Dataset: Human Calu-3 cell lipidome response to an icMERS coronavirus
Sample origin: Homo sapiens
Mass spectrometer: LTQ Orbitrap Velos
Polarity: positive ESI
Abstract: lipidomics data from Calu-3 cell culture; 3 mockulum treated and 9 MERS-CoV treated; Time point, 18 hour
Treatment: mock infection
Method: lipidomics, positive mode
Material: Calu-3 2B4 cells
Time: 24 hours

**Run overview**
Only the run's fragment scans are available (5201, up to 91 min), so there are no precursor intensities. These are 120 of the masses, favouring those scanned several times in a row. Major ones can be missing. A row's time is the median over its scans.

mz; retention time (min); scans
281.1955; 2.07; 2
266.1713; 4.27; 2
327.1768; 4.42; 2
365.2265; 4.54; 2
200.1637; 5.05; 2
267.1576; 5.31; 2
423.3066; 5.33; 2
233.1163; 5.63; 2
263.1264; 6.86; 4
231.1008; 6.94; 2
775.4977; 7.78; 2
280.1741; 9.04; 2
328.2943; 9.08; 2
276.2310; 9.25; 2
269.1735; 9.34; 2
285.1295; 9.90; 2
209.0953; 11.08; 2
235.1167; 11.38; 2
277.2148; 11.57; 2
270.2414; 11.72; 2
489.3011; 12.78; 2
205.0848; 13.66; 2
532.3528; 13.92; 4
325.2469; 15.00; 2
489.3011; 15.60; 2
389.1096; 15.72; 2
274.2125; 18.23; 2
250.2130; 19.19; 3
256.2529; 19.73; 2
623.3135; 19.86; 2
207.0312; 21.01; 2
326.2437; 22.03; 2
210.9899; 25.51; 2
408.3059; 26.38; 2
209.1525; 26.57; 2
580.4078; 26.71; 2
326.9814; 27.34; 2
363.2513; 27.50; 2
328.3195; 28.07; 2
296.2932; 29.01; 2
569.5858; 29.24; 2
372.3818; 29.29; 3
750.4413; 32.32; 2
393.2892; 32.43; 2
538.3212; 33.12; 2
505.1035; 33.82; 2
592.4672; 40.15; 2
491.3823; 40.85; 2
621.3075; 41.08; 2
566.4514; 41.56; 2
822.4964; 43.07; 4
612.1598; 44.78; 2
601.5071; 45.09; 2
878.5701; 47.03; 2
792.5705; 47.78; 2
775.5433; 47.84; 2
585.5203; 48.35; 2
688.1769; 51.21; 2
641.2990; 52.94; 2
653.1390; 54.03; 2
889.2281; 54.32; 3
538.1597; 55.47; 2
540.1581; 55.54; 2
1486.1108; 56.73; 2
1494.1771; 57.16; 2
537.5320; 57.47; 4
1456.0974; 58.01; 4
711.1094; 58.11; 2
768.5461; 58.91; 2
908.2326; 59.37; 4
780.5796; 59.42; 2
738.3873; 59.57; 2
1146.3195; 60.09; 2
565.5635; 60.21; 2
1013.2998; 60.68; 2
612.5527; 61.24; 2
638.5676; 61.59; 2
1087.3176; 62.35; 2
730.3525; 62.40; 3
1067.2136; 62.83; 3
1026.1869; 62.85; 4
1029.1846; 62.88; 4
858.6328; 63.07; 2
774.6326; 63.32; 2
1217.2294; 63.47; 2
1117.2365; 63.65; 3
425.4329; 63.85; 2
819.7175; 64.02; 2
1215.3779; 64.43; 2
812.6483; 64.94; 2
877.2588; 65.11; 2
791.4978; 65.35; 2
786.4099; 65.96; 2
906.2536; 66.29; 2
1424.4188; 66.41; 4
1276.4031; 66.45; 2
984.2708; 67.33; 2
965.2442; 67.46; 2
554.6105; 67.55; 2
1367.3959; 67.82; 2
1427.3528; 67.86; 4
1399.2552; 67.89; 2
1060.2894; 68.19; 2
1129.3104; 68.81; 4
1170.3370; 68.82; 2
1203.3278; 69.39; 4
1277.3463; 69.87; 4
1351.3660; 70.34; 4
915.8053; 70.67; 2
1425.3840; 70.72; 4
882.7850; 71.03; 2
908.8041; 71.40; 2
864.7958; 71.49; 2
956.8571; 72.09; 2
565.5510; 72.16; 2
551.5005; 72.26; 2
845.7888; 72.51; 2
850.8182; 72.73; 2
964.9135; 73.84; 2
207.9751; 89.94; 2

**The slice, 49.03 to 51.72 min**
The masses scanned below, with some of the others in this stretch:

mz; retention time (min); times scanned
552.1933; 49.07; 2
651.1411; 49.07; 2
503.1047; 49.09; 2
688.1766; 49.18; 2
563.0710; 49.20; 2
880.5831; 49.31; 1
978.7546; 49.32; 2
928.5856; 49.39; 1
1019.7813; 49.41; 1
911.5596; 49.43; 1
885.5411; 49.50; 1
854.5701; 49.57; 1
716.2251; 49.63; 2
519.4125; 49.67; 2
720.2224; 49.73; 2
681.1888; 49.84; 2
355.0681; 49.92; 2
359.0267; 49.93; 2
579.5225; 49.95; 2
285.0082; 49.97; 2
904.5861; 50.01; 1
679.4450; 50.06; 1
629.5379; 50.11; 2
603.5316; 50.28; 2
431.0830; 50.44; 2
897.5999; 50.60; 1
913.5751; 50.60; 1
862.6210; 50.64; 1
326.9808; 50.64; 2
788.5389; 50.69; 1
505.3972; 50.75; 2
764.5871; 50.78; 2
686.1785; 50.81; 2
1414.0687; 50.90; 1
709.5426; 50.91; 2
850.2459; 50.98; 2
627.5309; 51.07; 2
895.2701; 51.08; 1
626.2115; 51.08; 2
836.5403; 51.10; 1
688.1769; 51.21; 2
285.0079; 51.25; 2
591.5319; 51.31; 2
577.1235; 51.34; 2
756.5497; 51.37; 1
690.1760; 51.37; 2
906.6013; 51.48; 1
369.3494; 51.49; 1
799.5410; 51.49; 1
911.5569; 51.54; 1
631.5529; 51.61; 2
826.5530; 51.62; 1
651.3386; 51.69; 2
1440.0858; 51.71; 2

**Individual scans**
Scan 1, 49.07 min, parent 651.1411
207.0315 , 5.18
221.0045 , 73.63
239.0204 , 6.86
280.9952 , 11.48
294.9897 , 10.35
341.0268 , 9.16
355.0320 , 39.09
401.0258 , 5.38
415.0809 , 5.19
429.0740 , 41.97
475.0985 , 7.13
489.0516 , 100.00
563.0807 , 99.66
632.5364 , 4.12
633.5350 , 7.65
Reads as siloxane background ion. This scan alone may not settle the call.

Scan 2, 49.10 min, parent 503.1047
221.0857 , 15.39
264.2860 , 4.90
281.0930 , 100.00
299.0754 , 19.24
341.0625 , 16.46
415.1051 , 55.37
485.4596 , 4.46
Reads as siloxane background ion. This scan alone may not settle the call.

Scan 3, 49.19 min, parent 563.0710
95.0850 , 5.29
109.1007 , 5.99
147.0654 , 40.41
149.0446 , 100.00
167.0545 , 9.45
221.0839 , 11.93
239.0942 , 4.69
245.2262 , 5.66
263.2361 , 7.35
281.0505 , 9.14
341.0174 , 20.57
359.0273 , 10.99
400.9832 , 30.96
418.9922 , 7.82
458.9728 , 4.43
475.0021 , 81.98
Reads as siloxane background ion.

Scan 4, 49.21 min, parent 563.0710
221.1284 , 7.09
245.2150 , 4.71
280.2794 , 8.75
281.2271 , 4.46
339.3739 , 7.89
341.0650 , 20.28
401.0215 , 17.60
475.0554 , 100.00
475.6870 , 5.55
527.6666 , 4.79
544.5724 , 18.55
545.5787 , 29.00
Reads as siloxane background ion. This scan alone may not settle the call.

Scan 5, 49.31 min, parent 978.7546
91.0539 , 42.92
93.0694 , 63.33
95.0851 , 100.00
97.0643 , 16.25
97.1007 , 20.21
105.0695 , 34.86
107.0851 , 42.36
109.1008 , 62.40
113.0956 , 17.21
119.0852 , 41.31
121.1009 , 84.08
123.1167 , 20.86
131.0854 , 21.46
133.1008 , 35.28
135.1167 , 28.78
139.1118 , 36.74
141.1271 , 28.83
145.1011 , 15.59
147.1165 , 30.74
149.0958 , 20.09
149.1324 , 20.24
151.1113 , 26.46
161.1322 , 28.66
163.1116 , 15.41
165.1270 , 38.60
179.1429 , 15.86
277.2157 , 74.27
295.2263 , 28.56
C57H104NO11+; most likely C57H100O11 as [M+NH4]+. No structure assigned.
Annotated peaks:
- 91.0539 C7H7+
- 93.0694 C7H9+
- 95.0851 C7H11+
- 97.0643 C6H9O+
- 97.1007 C7H13+
- 105.0695 C8H9+
- 107.0851 C8H11+
- 109.1008 C8H13+
- 113.0956 C7H13O+
- 119.0852 C9H11+
- 121.1009 C9H13+
- 123.1167 C9H15+
- 131.0854 C10H11+
- 133.1008 C10H13+
- 135.1167 C10H15+
- 139.1118 C9H15O+
- 141.1271 C9H17O+
- 145.1011 C11H13+
- 147.1165 C11H15+
- 149.0958 C10H13O+
- 149.1324 C11H17+
- 151.1113 C10H15O+
- 161.1322 C12H17+
- 163.1116 C11H15O+
- 165.1270 C11H17O+
- 179.1429 C12H19O+
- 277.2157 C18H29O2+
- 295.2263 C18H31O3+

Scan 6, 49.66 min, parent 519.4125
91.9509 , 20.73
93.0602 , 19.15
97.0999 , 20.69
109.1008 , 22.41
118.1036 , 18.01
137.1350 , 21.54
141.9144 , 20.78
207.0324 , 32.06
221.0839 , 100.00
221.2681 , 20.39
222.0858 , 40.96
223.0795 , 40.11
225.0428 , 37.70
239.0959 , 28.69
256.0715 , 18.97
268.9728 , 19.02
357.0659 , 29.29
Ion formula probably C31H55N2O4+. This scan alone may not settle the call.

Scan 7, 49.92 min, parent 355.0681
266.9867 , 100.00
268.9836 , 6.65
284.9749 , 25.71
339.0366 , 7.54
Reads as siloxane background ion. This scan alone may not settle the call.

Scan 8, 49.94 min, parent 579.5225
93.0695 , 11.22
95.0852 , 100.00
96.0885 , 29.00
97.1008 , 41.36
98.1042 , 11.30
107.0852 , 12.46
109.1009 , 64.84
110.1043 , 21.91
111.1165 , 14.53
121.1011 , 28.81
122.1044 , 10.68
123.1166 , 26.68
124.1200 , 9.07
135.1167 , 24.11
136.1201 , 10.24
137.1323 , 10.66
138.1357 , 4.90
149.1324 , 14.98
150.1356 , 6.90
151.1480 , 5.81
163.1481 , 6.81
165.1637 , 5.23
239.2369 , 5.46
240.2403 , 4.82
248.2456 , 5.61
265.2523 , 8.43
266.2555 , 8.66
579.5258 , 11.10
Low-mass fragments fit 165.1637 C12H21+, 163.1481 C12H19+, 151.1480 C11H19+, 149.1324 C11H17+, 137.1323 C10H17+, 135.1167 C10H15+, 123.1166 C9H15+, 121.1011 C9H13+, 111.1165 C8H15+, 109.1009 C8H13+, 107.0852 C8H11+, 97.1008 C7H13+, 95.0852 C7H11+, 93.0695 C7H9+. Tentative formulas, best first: C39H67N2O+, score 0.10.

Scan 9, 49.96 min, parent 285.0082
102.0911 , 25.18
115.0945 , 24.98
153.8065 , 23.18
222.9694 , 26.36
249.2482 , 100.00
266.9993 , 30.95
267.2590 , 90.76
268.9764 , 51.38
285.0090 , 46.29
Mass differences fit H2O to 266.9993.

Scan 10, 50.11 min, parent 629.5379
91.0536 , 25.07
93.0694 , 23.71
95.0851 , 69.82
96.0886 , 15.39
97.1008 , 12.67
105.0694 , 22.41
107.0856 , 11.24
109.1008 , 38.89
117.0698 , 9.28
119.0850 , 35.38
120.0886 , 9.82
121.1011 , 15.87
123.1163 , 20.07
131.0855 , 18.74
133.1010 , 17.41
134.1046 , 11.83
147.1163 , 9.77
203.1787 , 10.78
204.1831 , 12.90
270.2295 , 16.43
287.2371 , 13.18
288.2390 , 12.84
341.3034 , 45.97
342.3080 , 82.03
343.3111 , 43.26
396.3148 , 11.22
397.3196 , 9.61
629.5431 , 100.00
Ion formula probably C41H71O4+. What was isolated is the M+2 isotope of that ion.

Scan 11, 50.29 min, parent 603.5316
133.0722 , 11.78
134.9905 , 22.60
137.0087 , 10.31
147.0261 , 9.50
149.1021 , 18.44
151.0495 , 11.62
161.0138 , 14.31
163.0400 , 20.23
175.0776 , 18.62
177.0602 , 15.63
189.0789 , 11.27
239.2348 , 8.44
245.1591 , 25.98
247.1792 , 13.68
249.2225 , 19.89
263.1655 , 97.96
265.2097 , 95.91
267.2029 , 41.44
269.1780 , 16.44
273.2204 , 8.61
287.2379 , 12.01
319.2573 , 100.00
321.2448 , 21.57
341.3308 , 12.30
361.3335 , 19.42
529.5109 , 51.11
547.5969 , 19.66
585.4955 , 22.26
Ion formula probably C39H71O4+.

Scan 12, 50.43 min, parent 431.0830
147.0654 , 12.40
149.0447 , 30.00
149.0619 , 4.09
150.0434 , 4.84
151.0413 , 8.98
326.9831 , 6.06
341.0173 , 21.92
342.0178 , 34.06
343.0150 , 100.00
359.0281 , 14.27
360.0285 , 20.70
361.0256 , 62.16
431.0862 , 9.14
Reads as metal adduct ion.

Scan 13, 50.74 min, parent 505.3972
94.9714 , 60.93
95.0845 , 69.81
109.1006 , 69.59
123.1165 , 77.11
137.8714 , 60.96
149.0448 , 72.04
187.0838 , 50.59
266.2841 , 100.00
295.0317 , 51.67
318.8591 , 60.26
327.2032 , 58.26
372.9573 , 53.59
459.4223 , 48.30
Ion formula probably C30H53N2O4+.

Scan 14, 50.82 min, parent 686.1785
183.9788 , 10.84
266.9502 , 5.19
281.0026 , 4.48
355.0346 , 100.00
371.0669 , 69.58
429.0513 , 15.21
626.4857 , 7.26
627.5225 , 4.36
Reads as siloxane background ion. This scan alone may not settle the call.

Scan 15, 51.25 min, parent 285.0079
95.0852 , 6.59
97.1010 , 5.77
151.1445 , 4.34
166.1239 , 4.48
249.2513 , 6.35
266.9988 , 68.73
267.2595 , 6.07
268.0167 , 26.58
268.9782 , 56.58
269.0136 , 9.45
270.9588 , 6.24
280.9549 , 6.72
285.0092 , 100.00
Reads as siloxane background ion.

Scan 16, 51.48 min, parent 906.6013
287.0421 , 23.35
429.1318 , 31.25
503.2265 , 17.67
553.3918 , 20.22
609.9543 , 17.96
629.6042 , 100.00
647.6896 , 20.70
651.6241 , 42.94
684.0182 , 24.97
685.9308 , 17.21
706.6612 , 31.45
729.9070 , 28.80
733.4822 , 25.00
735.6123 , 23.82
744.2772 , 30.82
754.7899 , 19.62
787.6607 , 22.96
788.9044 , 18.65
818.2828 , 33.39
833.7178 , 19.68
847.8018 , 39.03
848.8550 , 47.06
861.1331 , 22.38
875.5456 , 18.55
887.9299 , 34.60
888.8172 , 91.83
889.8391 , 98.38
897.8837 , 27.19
Ion formula probably C47H89NO13P+. Some main peaks are unassigned, so the spectrum may be mixed.

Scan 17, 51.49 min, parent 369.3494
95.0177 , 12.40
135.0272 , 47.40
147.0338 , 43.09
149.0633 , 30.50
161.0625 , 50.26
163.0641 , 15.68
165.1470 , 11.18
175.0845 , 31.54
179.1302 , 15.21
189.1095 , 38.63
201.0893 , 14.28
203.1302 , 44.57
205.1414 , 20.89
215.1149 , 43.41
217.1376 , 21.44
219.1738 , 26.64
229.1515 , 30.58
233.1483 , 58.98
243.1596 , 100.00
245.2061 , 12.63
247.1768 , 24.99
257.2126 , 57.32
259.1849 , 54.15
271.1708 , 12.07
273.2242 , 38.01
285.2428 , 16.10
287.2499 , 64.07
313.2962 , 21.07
The ion is C27H45+. This scan alone may not settle the call.

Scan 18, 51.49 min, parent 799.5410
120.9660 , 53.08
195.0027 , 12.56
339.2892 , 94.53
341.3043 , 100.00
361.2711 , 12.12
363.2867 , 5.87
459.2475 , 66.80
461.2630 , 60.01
Ion formula probably C42H81NaO10P+.
Annotated peaks:
- 195.0027 C3H9NaO6P+
- 339.2892 C21H39O3+
- 341.3043 C21H41O3+
- 361.2711 C21H38NaO3+
- 363.2867 C21H40NaO3+
- 459.2475 C21H41NaO7P+
- 461.2630 C21H43NaO7P+

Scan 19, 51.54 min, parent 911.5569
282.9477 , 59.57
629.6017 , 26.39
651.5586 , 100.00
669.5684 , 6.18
Likely the lipid PI 38:3 (C47H85O13P, [M+Na]+). This scan alone may not settle the call.
Annotated peaks:
- 282.9477 C6H4O11P+
- 629.6017 C46H77+

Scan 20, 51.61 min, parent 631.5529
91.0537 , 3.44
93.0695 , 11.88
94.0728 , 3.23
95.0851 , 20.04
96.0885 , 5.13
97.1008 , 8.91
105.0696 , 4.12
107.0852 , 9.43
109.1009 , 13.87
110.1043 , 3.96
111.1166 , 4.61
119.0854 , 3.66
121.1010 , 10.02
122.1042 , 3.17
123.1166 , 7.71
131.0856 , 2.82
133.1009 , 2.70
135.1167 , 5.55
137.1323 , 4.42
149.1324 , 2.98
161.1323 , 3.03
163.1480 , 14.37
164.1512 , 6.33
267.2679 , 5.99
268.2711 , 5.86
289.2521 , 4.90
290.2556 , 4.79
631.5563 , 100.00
Low-mass fragments fit 163.1480 C12H19+, 161.1323 C12H17+, 149.1324 C11H17+, 137.1323 C10H17+, 135.1167 C10H15+, 133.1009 C10H13+, 131.0856 C10H11+, 123.1166 C9H15+, 121.1010 C9H13+, 119.0854 C9H11+, 111.1166 C8H15+, 109.1009 C8H13+, 107.0852 C8H11+, 105.0696 C8H9+, 97.1008 C7H13+, 95.0851 C7H11+, 93.0695 C7H9+, 91.0537 C7H7+. Possible markers: 91.0537 (benzyl or tropylium).

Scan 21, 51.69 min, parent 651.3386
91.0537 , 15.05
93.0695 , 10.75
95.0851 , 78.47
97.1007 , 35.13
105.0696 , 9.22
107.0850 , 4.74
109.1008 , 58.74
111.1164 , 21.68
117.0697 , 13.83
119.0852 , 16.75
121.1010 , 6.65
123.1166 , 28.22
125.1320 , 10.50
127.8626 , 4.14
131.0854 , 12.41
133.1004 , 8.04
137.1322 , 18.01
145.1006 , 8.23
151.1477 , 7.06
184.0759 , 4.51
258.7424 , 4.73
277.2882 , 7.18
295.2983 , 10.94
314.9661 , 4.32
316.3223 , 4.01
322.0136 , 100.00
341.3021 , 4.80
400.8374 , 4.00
Low-mass fragments fit 151.1477 C11H19+, 145.1006 C11H13+, 137.1322 C10H17+, 133.1004 C10H13+, 131.0854 C10H11+, 125.1320 C9H17+, 123.1166 C9H15+, 121.1010 C9H13+, 119.0852 C9H11+, 117.0697 C9H9+, 111.1164 C8H15+, 109.1008 C8H13+, 105.0696 C8H9+, 97.1007 C7H13+, 95.0851 C7H11+, 93.0695 C7H9+, 91.0537 C7H7+. Possible markers: 91.0537 (benzyl or tropylium). Tentative formulas, best first: C40H47N2O6+, score 0.12.

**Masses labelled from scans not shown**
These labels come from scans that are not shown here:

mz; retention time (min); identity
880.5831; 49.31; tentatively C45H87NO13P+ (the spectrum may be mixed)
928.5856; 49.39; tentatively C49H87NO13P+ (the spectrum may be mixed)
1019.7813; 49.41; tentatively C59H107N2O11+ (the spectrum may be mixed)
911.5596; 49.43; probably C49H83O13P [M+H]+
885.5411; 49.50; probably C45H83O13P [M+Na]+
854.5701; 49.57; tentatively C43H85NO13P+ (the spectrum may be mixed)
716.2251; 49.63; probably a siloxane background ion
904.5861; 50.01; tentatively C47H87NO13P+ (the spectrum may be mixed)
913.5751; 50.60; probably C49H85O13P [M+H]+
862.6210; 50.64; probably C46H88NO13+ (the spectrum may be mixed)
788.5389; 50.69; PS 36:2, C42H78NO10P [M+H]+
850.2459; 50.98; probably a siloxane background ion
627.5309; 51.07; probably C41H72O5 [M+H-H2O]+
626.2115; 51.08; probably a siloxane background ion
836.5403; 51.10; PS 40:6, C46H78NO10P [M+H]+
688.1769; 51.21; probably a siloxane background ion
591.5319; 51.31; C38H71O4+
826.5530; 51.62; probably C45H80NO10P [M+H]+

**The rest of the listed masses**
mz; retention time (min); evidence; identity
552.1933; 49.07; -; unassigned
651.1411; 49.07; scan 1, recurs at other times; probably a siloxane background ion (perhaps background, or a peak's tail)
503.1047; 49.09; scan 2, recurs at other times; probably a siloxane background ion (perhaps background, or a peak's tail)
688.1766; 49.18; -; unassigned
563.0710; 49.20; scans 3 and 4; probably a siloxane background ion
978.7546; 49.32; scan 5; probably C57H100O11 [M+NH4]+
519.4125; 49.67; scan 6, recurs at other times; tentatively C31H55N2O4+ (perhaps background, or a peak's tail)
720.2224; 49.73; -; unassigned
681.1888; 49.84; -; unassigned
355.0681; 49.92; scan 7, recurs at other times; probably a siloxane background ion (perhaps background, or a peak's tail)
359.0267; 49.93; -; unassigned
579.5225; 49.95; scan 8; unassigned
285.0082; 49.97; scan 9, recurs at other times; unassigned (perhaps background, or a peak's tail)
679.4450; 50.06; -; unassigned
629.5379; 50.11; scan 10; perhaps an isotope peak of C41H71O4+
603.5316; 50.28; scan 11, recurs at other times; tentatively C39H71O4+ (perhaps background, or a peak's tail)
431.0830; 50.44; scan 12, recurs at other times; probably a metal adduct ion (perhaps background, or a peak's tail)
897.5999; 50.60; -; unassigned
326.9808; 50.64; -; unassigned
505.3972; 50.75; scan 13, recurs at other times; tentatively C30H53N2O4+ (perhaps background, or a peak's tail)
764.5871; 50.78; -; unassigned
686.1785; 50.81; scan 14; probably a siloxane background ion
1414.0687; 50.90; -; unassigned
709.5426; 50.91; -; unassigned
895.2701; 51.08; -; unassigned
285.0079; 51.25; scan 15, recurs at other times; probably a siloxane background ion (perhaps background, or a peak's tail)
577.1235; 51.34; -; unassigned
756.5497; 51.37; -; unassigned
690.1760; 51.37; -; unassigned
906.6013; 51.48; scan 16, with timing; probably [M+NH4]+ of the molecule that gives 911.5569 (likely PI 38:3)
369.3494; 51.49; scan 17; probably C27H45+
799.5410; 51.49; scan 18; tentatively C42H81NaO10P+
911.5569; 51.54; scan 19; likely PI 38:3, C47H85O13P [M+Na]+
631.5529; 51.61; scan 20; unassigned
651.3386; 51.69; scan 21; unassigned
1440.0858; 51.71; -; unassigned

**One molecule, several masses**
- At 51.54 min, 2 masses probably come from one molecule, likely PI 38:3 (C47H85O13P): 911.5569 [M+Na]+ and 906.6013 [M+NH4]+.